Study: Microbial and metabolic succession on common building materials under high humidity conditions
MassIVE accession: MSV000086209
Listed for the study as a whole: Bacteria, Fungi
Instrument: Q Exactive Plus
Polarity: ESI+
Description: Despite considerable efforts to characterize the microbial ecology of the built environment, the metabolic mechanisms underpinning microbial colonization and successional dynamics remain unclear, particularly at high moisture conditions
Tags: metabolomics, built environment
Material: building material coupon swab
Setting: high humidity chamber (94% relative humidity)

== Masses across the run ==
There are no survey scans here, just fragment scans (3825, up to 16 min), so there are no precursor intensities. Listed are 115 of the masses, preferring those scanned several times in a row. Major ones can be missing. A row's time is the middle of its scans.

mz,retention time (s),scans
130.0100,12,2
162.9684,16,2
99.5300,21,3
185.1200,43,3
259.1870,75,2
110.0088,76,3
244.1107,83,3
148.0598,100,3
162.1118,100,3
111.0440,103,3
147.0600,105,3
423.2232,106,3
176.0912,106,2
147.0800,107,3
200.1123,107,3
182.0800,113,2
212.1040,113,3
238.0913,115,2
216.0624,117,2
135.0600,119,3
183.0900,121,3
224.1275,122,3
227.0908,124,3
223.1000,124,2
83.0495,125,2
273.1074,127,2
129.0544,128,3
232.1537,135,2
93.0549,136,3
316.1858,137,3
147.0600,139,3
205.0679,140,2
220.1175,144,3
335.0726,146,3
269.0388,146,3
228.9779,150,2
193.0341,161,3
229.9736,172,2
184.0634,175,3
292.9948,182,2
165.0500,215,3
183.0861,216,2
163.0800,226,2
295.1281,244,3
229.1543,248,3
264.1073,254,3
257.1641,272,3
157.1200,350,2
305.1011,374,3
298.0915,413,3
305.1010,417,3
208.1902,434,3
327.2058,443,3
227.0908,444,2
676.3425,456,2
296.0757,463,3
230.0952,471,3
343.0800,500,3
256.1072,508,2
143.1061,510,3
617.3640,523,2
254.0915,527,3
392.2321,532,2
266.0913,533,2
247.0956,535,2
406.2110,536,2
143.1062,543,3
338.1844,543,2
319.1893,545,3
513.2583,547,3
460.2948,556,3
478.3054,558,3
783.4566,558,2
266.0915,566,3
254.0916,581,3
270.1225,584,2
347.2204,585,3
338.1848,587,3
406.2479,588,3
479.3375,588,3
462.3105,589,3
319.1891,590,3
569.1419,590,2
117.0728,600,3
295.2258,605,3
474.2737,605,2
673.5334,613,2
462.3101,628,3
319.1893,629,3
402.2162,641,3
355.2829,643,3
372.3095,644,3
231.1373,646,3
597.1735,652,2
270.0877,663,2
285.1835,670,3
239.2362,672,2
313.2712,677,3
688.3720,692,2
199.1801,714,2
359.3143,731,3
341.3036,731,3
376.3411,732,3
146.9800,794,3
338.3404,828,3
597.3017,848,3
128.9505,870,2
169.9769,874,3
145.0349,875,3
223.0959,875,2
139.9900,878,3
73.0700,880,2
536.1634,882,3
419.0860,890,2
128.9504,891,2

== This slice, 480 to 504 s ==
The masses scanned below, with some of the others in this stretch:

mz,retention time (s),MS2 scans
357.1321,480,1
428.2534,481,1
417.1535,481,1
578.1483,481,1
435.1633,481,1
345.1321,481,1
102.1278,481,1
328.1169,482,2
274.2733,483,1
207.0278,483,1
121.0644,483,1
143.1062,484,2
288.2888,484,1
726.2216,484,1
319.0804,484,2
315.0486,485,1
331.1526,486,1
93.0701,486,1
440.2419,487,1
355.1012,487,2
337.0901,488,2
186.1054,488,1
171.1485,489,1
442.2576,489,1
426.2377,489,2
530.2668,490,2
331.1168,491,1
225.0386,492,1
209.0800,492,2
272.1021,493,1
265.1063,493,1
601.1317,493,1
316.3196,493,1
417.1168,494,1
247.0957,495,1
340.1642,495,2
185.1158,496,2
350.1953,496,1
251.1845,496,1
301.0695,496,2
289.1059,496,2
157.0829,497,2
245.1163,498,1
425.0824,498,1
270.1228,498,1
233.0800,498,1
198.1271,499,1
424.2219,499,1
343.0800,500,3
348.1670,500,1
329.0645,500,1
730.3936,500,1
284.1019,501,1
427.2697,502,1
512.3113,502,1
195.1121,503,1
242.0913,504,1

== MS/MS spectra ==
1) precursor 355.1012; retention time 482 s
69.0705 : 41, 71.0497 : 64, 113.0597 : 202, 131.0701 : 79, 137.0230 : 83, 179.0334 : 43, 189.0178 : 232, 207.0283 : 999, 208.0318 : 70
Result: Likely formula C16H18O9 ([M+H]+, ion C16H19O9+). Estimated probability 0.96.
Peaks: 69.0705 C5H9+ | 71.0497 C4H7O+ | 113.0597 C6H9O2+ | 131.0701 C6H11O3+ | 137.0230 C7H5O3+ | 179.0334 C9H7O4+ | 207.0283 C10H7O5+

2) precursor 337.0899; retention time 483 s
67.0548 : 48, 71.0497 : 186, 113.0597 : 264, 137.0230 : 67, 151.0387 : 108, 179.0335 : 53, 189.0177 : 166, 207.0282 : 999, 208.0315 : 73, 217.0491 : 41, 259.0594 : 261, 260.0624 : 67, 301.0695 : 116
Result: Elutes with scan 1, and the two masses fit one molecule, C16H18O9, as [M+H]+ there and [M+H-H2O]+ here. That would make the ion C16H17O8+.
Peaks: 67.0548 C5H7+ | 71.0497 C4H7O+ | 113.0597 C6H9O2+ | 137.0230 C7H5O3+ | 151.0387 C8H7O3+ | 179.0335 C9H7O4+ | 207.0282 C10H7O5+ | 217.0491 C12H9O4+ | 259.0594 C14H11O5+ (C2H6O3 lost) | 301.0695 C16H13O6+ (2 H2O lost)

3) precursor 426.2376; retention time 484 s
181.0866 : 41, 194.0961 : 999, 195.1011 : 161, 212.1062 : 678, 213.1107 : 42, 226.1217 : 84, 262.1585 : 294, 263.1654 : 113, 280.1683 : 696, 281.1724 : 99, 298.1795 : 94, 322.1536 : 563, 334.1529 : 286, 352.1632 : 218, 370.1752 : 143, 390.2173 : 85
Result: Likely formula C24H31N3O4 ([M+H]+, ion C24H32N3O4+). Estimated probability 0.98. Class: Carboxylic acids and derivatives.
Peaks: 181.0866 C10H13O3+ | 194.0961 C14H12N+ | 212.1062 C14H14NO+ | 226.1217 C15H16NO+ | 262.1585 C19H20N+ | 280.1683 C19H22NO+ | 298.1795 C19H24NO2+ | 322.1536 C19H20N3O2+ | 370.1752 C20H24N3O4+ (C4H8 lost) | 390.2173 C24H28N3O2+ (2 H2O lost)

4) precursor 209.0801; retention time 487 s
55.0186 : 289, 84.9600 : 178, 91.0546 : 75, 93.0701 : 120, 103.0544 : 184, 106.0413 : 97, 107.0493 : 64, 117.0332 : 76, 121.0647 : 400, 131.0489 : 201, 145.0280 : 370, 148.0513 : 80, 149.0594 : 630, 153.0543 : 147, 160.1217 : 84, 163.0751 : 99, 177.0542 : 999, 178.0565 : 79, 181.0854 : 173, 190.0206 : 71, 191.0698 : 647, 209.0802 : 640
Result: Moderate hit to Sinapaldehyde, COc1cc(C=CC=O)cc(OC)c1O; C11H12O4 as [M+H]+. The formula is firmer than the structure. Belongs to Benzenoids / Phenols.
Peaks: 55.0186 C3H3O+ | 91.0546 C7H7+ | 93.0701 C7H9+ | 103.0544 C8H7+ | 107.0493 C7H7O+ | 117.0332 C8H5O+ (C3H8O3 lost) | 121.0647 C8H9O+ (C3H4O3 lost) | 131.0489 C9H7O+ (C2H6O3 lost) | 145.0280 C9H5O2+ | 149.0594 C9H9O2+ (C2H4O2 lost) | 153.0543 C8H9O3+ (C3H4O lost) | 177.0542 C10H9O3+ (CH4O lost) | 191.0698 C11H11O3+ (H2O lost) | 209.0802 C11H13O4+ precursor

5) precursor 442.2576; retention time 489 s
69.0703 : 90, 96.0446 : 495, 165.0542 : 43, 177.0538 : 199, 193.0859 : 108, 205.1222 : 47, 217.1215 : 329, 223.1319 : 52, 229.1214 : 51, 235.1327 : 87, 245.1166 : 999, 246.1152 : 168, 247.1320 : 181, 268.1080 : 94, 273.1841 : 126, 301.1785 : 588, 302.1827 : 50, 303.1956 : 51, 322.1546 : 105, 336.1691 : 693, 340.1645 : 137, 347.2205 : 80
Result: Tentative composition C26H36NO5+. Estimated probability 0.61.
Peaks: 69.0703 C5H9+ | 96.0446 C5H6NO+ | 165.0542 C9H9O3+ | 177.0538 C10H9O3+ | 193.0859 C11H13O3+ | 205.1222 C13H17O2+ | 217.1215 C14H17O2+ | 223.1319 C13H19O3+ | 229.1214 C15H17O2+ | 235.1327 C14H19O3+ | 245.1166 C15H17O3+ | 247.1320 C15H19O3+ | 273.1841 C18H25O2+ | 301.1785 C19H25O3+ | 303.1956 C19H27O3+ | 347.2205 C21H31O4+ (C5H5NO lost)

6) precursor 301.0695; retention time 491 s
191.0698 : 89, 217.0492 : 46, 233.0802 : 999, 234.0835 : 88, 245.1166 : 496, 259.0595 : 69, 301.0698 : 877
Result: Composition C16H13O6+; not identified further. Estimated probability 0.99.
Peaks: 217.0492 C12H9O4+ (C4H4O2 lost) | 259.0595 C14H11O5+ (C2H2O lost) | 301.0698 C16H13O6+ precursor

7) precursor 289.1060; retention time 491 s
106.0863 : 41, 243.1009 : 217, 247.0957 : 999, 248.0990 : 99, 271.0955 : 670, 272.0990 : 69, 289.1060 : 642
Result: Likely formula C16H16O5 ([M+H]+, ion C16H17O5+). Estimated probability 0.97.
Peaks: 243.1009 C15H15O3+ (CH2O2 lost) | 247.0957 C14H15O4+ (C2H2O lost) | 271.0955 C16H15O4+ (H2O lost) | 289.1060 C16H17O5+ precursor
Ranked candidates for C16H16O5 [M+H]+: COc1cc(O)cc2cc3c(c(O)c12)C(=O)CC(C)(O)C3: 0.07 | Torosachrysone, COc1cc(O)c2c(O)c3c(cc2c1)CC(C)(O)CC3=O: 0.04 | not listed: 0.89

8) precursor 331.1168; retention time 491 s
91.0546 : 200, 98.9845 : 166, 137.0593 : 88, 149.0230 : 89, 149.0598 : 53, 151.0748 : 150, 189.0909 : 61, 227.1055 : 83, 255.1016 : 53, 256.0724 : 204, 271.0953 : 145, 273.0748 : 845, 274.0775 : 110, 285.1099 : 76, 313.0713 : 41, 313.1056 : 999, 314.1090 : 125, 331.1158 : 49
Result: Likely formula C18H18O6 ([M+H]+, ion C18H19O6+). Estimated probability 0.97.
Peaks: 91.0546 C7H7+ | 137.0593 C8H9O2+ | 149.0230 C8H5O3+ | 149.0598 C9H9O2+ | 151.0748 C9H11O2+ | 189.0909 C12H13O2+ | 255.1016 C16H15O3+ (C2H4O3 lost) | 256.0724 C15H12O4+• | 271.0953 C16H15O4+ (C2H4O2 lost) | 273.0748 C15H13O5+ (C3H6O lost) | 313.1056 C18H17O5+ (H2O lost) | 331.1158 C18H19O6+ precursor

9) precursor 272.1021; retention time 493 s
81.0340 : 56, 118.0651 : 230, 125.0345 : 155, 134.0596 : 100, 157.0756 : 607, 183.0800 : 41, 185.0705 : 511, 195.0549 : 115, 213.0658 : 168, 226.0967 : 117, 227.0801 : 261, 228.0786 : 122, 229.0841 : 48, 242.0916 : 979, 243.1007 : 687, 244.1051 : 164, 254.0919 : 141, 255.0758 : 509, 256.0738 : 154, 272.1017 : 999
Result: Composition C14H14N3O3+; not identified further. Estimated probability 0.99.
Peaks: 81.0340 C5H5O+ | 118.0651 C8H8N+ | 125.0345 C5H5N2O2+ | 134.0596 C8H8NO+ | 157.0756 C10H9N2+ | 183.0800 C13H11O+ (CH3N3O2 lost) | 185.0705 C11H9N2O+ (C3H5NO2 lost) | 195.0549 C12H7N2O+ (C2H7NO2 lost) | 213.0658 C12H9N2O2+ (C2H5NO lost) | 226.0967 C13H12N3O+ (CH2O2 lost) | 242.0916 C13H12N3O2+ (CH2O lost) | 243.1007 C13H13N3O2+• | 254.0919 C14H12N3O2+ (H2O lost) | 255.0758 C14H11N2O3+ (NH3 lost) | 272.1017 C14H14N3O3+ precursor

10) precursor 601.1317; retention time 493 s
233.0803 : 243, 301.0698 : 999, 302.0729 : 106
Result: Tentative composition C32H25O12+. Estimated probability 0.82.
Peaks: 233.0803 C13H13O4+ | 301.0698 C16H13O6+

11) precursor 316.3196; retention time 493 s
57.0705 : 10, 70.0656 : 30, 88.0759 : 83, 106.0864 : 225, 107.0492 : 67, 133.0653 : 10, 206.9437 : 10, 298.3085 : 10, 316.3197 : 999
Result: Composition C19H42NO2+; not identified further. Estimated probability 0.95.
Peaks: 57.0705 C4H9+ | 316.3197 C19H42NO2+ precursor

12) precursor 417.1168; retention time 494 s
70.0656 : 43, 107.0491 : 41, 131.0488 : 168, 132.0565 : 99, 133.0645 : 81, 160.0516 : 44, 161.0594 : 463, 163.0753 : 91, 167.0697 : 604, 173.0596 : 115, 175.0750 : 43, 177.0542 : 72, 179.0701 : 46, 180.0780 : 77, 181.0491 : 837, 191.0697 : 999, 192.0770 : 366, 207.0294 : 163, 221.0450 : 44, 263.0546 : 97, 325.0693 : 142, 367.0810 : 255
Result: Tentatively Cleomiscosin C, COc1cc(C2Oc3c(OC)cc4ccc(=O)oc4c3OC2CO)cc(OC)c1O or a related isomer (C21H20O9, [M+H]+). Estimated probability 0.52.
Peaks: 107.0491 C7H7O+ | 131.0488 C9H7O+ | 133.0645 C9H9O+ | 161.0594 C10H9O2+ | 163.0753 C10H11O2+ | 167.0697 C9H11O3+ | 173.0596 C11H9O2+ | 175.0750 C11H11O2+ | 177.0542 C10H9O3+ | 179.0701 C10H11O3+ | 181.0491 C9H9O4+ | 191.0697 C11H11O3+ | 207.0294 C10H7O5+ | 221.0450 C11H9O5+ | 263.0546 C13H11O6+ | 325.0693 C18H13O6+ (C3H8O3 lost) | 367.0810 C20H15O7+
Ranked candidates for C21H20O9 [M+H]+: Cleomiscosin C, COc1cc(C2Oc3c(OC)cc4ccc(=O)oc4c3OC2CO)cc(OC)c1O: 0.16 | Aleuritin, COc1cc(C2Oc3c(OC)cc4oc(=O)ccc4c3OC2CO)cc(OC)c1O: 0.04 | Clemiscosin D, COc1cc(C2Oc3c(c(OC)cc4ccc(=O)oc34)OC2CO)cc(OC)c1O: 0.04 | not listed: 0.76

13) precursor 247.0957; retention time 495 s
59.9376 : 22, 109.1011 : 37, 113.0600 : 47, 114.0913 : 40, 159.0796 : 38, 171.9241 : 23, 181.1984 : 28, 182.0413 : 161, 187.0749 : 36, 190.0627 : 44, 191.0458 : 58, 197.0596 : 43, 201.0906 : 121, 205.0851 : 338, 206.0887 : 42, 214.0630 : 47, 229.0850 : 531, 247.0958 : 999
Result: Likely formula C14H14O4 ([M+H]+, ion C14H15O4+). Estimated probability 0.93.
Peaks: 113.0600 C6H9O2+ | 159.0796 C11H11O+ (C3H4O3 lost) | 187.0749 C12H11O2+ (C2H4O2 lost) | 197.0596 C13H9O2+ | 201.0906 C13H13O2+ (CH2O2 lost) | 205.0851 C12H13O3+ (C2H2O lost) | 229.0850 C14H13O3+ (H2O lost) | 247.0958 C14H15O4+ precursor
Ranked candidates for C14H14O4 [M+H]+: Torachrysone, COc1cc(O)c2c(O)c(C(C)=O)c(C)cc2c1: 0.11 | COc1cc(OC)c2c(O)c(C(C)=O)ccc2c1 (in silico): 0.09 | 1-(1-hydroxy-3,8-dimethoxynaphthalen-2-yl)ethanone, COc1cc2cccc(OC)c2c(O)c1C(C)=O: 0.05 | not listed: 0.75

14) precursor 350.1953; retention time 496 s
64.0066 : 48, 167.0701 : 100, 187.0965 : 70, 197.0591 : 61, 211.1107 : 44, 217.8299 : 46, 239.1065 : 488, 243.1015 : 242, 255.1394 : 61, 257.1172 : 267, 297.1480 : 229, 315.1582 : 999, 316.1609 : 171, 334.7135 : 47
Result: Likely formula C19H24O5 ([M+NH4]+, ion C19H28NO5+). Estimated probability 0.98.
Peaks: 167.0701 C9H11O3+ | 187.0965 C9H15O4+ | 239.1065 C16H15O2+ | 257.1172 C16H17O3+ | 297.1480 C19H21O3+ (2 H2O + NH3 lost) | 315.1582 C19H23O4+ (H2O + NH3 lost)

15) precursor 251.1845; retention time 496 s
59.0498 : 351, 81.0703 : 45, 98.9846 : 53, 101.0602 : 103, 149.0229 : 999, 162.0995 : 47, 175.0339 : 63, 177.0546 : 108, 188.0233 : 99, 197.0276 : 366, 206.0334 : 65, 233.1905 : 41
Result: Tentative composition C12H27O5+. The call may need more than this one scan. Some main peaks are unassigned, so the spectrum may be mixed.

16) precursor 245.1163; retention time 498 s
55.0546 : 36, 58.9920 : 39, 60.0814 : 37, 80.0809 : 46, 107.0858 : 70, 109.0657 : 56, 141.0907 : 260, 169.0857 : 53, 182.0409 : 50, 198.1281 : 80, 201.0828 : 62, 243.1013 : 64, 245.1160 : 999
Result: Tentative composition C15H17O3+. Estimated probability 0.71.
Peaks: 55.0546 C4H7+ | 107.0858 C8H11+ | 109.0657 C7H9O+ | 141.0907 C8H13O2+ | 169.0857 C9H13O3+ (C6H4 lost) | 245.1160 C15H17O3+ precursor

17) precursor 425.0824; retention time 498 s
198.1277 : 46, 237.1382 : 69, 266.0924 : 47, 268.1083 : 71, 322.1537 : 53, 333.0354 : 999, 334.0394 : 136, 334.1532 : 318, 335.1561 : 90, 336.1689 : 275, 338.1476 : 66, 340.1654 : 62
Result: Tentative composition C20H18NaO9+. Another ion of the same compound would help confirm this. Estimated probability 0.67.
Peaks: 333.0354 C17H10NaO6+ (C3H8O3 lost)

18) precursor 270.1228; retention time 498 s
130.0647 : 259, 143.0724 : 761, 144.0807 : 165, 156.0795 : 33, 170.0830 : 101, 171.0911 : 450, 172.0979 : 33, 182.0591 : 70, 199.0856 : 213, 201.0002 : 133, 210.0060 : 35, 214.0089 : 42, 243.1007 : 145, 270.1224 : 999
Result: Likely formula C15H15N3O2 ([M+H]+, ion C15H16N3O2+). Estimated probability 0.93.
Peaks: 130.0647 C9H8N+ | 143.0724 C10H9N+• | 144.0807 C10H10N+ | 170.0830 C11H10N2+• | 171.0911 C11H11N2+ (C4H5NO2 lost) | 182.0591 C12H8NO+ (C3H8N2O lost) | 199.0856 C12H11N2O+ (C3H5NO lost) | 243.1007 C13H13N3O2+• | 270.1224 C15H16N3O2+ precursor
Ranked candidates for C15H15N3O2 [M+H]+: CC1NC(=O)C2Cc3c([nH]c4ccccc34)CN2C1=O: 0.24 | not listed: 0.76

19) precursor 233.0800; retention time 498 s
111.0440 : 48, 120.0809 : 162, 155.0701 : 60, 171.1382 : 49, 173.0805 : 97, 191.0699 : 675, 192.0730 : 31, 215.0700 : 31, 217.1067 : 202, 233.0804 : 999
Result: Level 4: C13H13O4+.
Peaks: 111.0440 C6H7O2+ | 191.0699 C11H11O3+ (C2H2O lost) | 215.0700 C13H11O3+ (H2O lost) | 233.0804 C13H13O4+ precursor

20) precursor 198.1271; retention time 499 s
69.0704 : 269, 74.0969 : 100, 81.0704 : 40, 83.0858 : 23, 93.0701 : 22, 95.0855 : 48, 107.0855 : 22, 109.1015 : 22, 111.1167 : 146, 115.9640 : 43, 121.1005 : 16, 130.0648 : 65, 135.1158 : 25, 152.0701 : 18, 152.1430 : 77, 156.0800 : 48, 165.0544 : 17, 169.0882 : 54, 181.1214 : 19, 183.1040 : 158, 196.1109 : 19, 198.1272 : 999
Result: Composition C14H16N+; not identified further. Estimated probability 0.90.
Peaks: 69.0704 C5H9+ | 81.0704 C6H9+ | 83.0858 C6H11+ | 93.0701 C7H9+ | 95.0855 C7H11+ | 107.0855 C8H11+ (C6H5N lost) | 109.1015 C8H13+ (C6H3N lost) | 121.1005 C9H13+ (C5H3N lost) | 130.0648 C9H8N+ (C5H8 lost) | 156.0800 C11H10N+ (C3H6 lost) | 169.0882 C12H11N+• | 183.1040 C13H13N+• | 198.1272 C14H16N+ precursor

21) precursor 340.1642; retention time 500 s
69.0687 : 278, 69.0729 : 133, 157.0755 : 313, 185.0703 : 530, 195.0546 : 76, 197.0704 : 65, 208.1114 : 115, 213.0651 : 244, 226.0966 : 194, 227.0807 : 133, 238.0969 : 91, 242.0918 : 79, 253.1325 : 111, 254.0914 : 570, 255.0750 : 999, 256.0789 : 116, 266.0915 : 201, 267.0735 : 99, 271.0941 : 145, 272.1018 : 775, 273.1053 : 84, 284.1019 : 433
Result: Likely formula C19H21N3O3 ([M+H]+, ion C19H22N3O3+). Estimated probability 0.96.
Peaks: 157.0755 C10H9N2+ | 185.0703 C11H9N2O+ | 195.0546 C12H7N2O+ | 197.0704 C12H9N2O+ | 208.1114 C15H14N+ | 213.0651 C12H9N2O2+ | 226.0966 C13H12N3O+ | 227.0807 C13H11N2O2+ | 238.0969 C14H12N3O+ | 242.0918 C13H12N3O2+ (C6H10O lost) | 253.1325 C16H17N2O+ (C3H5NO2 lost) | 254.0914 C14H12N3O2+ (C5H10O lost) | 266.0915 C15H12N3O2+ (C4H10O lost) | 271.0941 C14H13N3O3+• | 272.1018 C14H14N3O3+ (C5H8 lost) | 284.1019 C15H14N3O3+ (C4H8 lost)
Ranked candidates for C19H21N3O3 [M+H]+: C=CC(C)(C)c1[nH]c2ccccc2c1C=C1NC(=O)C(C)(O)NC1=O: 0.16 | Cristatumin A, C=CC(C)(C)c1[nH]c2ccccc2c1C=C1NC(=O)C(CO)NC1=O: 0.06 | not listed: 0.78

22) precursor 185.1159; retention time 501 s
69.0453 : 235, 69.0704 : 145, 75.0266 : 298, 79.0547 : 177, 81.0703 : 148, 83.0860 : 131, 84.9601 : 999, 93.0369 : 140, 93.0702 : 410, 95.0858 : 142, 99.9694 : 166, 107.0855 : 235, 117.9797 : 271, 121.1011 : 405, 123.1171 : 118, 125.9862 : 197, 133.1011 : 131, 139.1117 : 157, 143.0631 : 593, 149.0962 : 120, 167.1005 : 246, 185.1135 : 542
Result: Losses from the precursor: 2 H2O to 149.0962, CH2O2 to 139.1117, CH2O2 + H2O to 121.1011. Small ions: 139.1117 C9H15O+, 133.1011 C10H13+, 123.1171 C9H15+, 121.1011 C9H13+, 107.0855 C8H11+, 95.0858 C7H11+, 93.0702 C7H9+, 83.0860 C6H11+, 81.0703 C6H9+, 79.0547 C6H7+, 69.0704 C5H9+. Formula: undetermined. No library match.

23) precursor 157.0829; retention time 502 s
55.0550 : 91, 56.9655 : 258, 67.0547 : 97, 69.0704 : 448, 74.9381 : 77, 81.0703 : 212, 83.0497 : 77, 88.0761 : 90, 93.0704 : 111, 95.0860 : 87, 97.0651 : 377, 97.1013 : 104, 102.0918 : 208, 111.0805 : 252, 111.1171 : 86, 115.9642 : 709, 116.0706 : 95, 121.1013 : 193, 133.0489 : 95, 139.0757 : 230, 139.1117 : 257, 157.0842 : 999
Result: Composition C6H14NaO3+; not identified further. Another ion of the same compound would help confirm this.

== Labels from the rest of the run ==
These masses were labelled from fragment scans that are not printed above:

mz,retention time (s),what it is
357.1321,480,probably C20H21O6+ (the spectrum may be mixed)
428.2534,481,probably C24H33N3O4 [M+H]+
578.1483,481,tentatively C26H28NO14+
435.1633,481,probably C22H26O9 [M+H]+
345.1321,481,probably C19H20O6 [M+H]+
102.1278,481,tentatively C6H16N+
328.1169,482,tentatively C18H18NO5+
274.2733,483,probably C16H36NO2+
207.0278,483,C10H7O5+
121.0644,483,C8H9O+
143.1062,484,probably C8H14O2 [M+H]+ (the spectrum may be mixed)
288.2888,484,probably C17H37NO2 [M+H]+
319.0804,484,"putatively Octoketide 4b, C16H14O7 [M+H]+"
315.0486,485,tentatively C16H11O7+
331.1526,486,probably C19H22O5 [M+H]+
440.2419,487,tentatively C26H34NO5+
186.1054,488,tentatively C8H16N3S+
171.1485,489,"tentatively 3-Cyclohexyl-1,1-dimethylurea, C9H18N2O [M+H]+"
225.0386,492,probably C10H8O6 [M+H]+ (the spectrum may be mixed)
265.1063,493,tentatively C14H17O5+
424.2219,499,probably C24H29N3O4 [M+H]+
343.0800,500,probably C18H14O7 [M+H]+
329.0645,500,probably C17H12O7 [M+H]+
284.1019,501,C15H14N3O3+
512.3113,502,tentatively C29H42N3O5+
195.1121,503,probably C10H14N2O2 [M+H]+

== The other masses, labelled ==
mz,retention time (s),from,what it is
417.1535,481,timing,probably [M+H-H2O]+ of the molecule that gives 435.1633 (C22H26O9)
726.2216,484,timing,probably [2M+NH4]+ of the molecule that gives 355.1012 (C16H18O9)
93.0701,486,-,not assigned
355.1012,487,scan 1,probably C16H18O9 [M+H]+
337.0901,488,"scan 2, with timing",probably [M+H-H2O]+ of the molecule that gives 355.1012 (C16H18O9)
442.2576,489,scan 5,tentatively C26H36NO5+
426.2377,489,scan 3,probably C24H31N3O4 [M+H]+
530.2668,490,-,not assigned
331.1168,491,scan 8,probably C18H18O6 [M+H]+
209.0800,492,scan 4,"tentatively Sinapaldehyde or an isomer, C11H12O4 [M+H]+"
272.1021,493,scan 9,C14H14N3O3+
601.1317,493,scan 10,tentatively C32H25O12+
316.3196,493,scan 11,C19H42NO2+
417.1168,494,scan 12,"tentatively Cleomiscosin C or an isomer, C21H20O9 [M+H]+"
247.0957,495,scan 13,probably C14H14O4 [M+H]+
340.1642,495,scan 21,probably C19H21N3O3 [M+H]+
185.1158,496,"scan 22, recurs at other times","not assigned (perhaps background, or a peak's tail)"
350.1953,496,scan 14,probably C19H24O5 [M+NH4]+
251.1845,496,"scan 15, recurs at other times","tentatively C12H27O5+ (the spectrum may be mixed) (perhaps background, or a peak's tail)"
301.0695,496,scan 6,C16H13O6+
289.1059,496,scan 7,probably C16H16O5 [M+H]+
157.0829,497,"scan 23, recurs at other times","probably C6H14NaO3+ (perhaps background, or a peak's tail)"
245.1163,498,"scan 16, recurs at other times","tentatively C15H17O3+ (perhaps background, or a peak's tail)"
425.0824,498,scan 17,tentatively C20H18NaO9+
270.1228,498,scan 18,probably C15H15N3O2 [M+H]+
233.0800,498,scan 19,C13H13O4+
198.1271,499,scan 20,C14H16N+
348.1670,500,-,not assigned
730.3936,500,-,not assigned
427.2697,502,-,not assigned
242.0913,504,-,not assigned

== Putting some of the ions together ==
- At 481 s, 2 masses probably come from one molecule, C22H26O9: 435.1633 [M+H]+ and 417.1535 [M+H-H2O]+.
- At 487 s, 3 masses probably come from one molecule, C16H18O9: 355.1012 [M+H]+, 337.0901 [M+H-H2O]+ and 726.2216 [2M+NH4]+.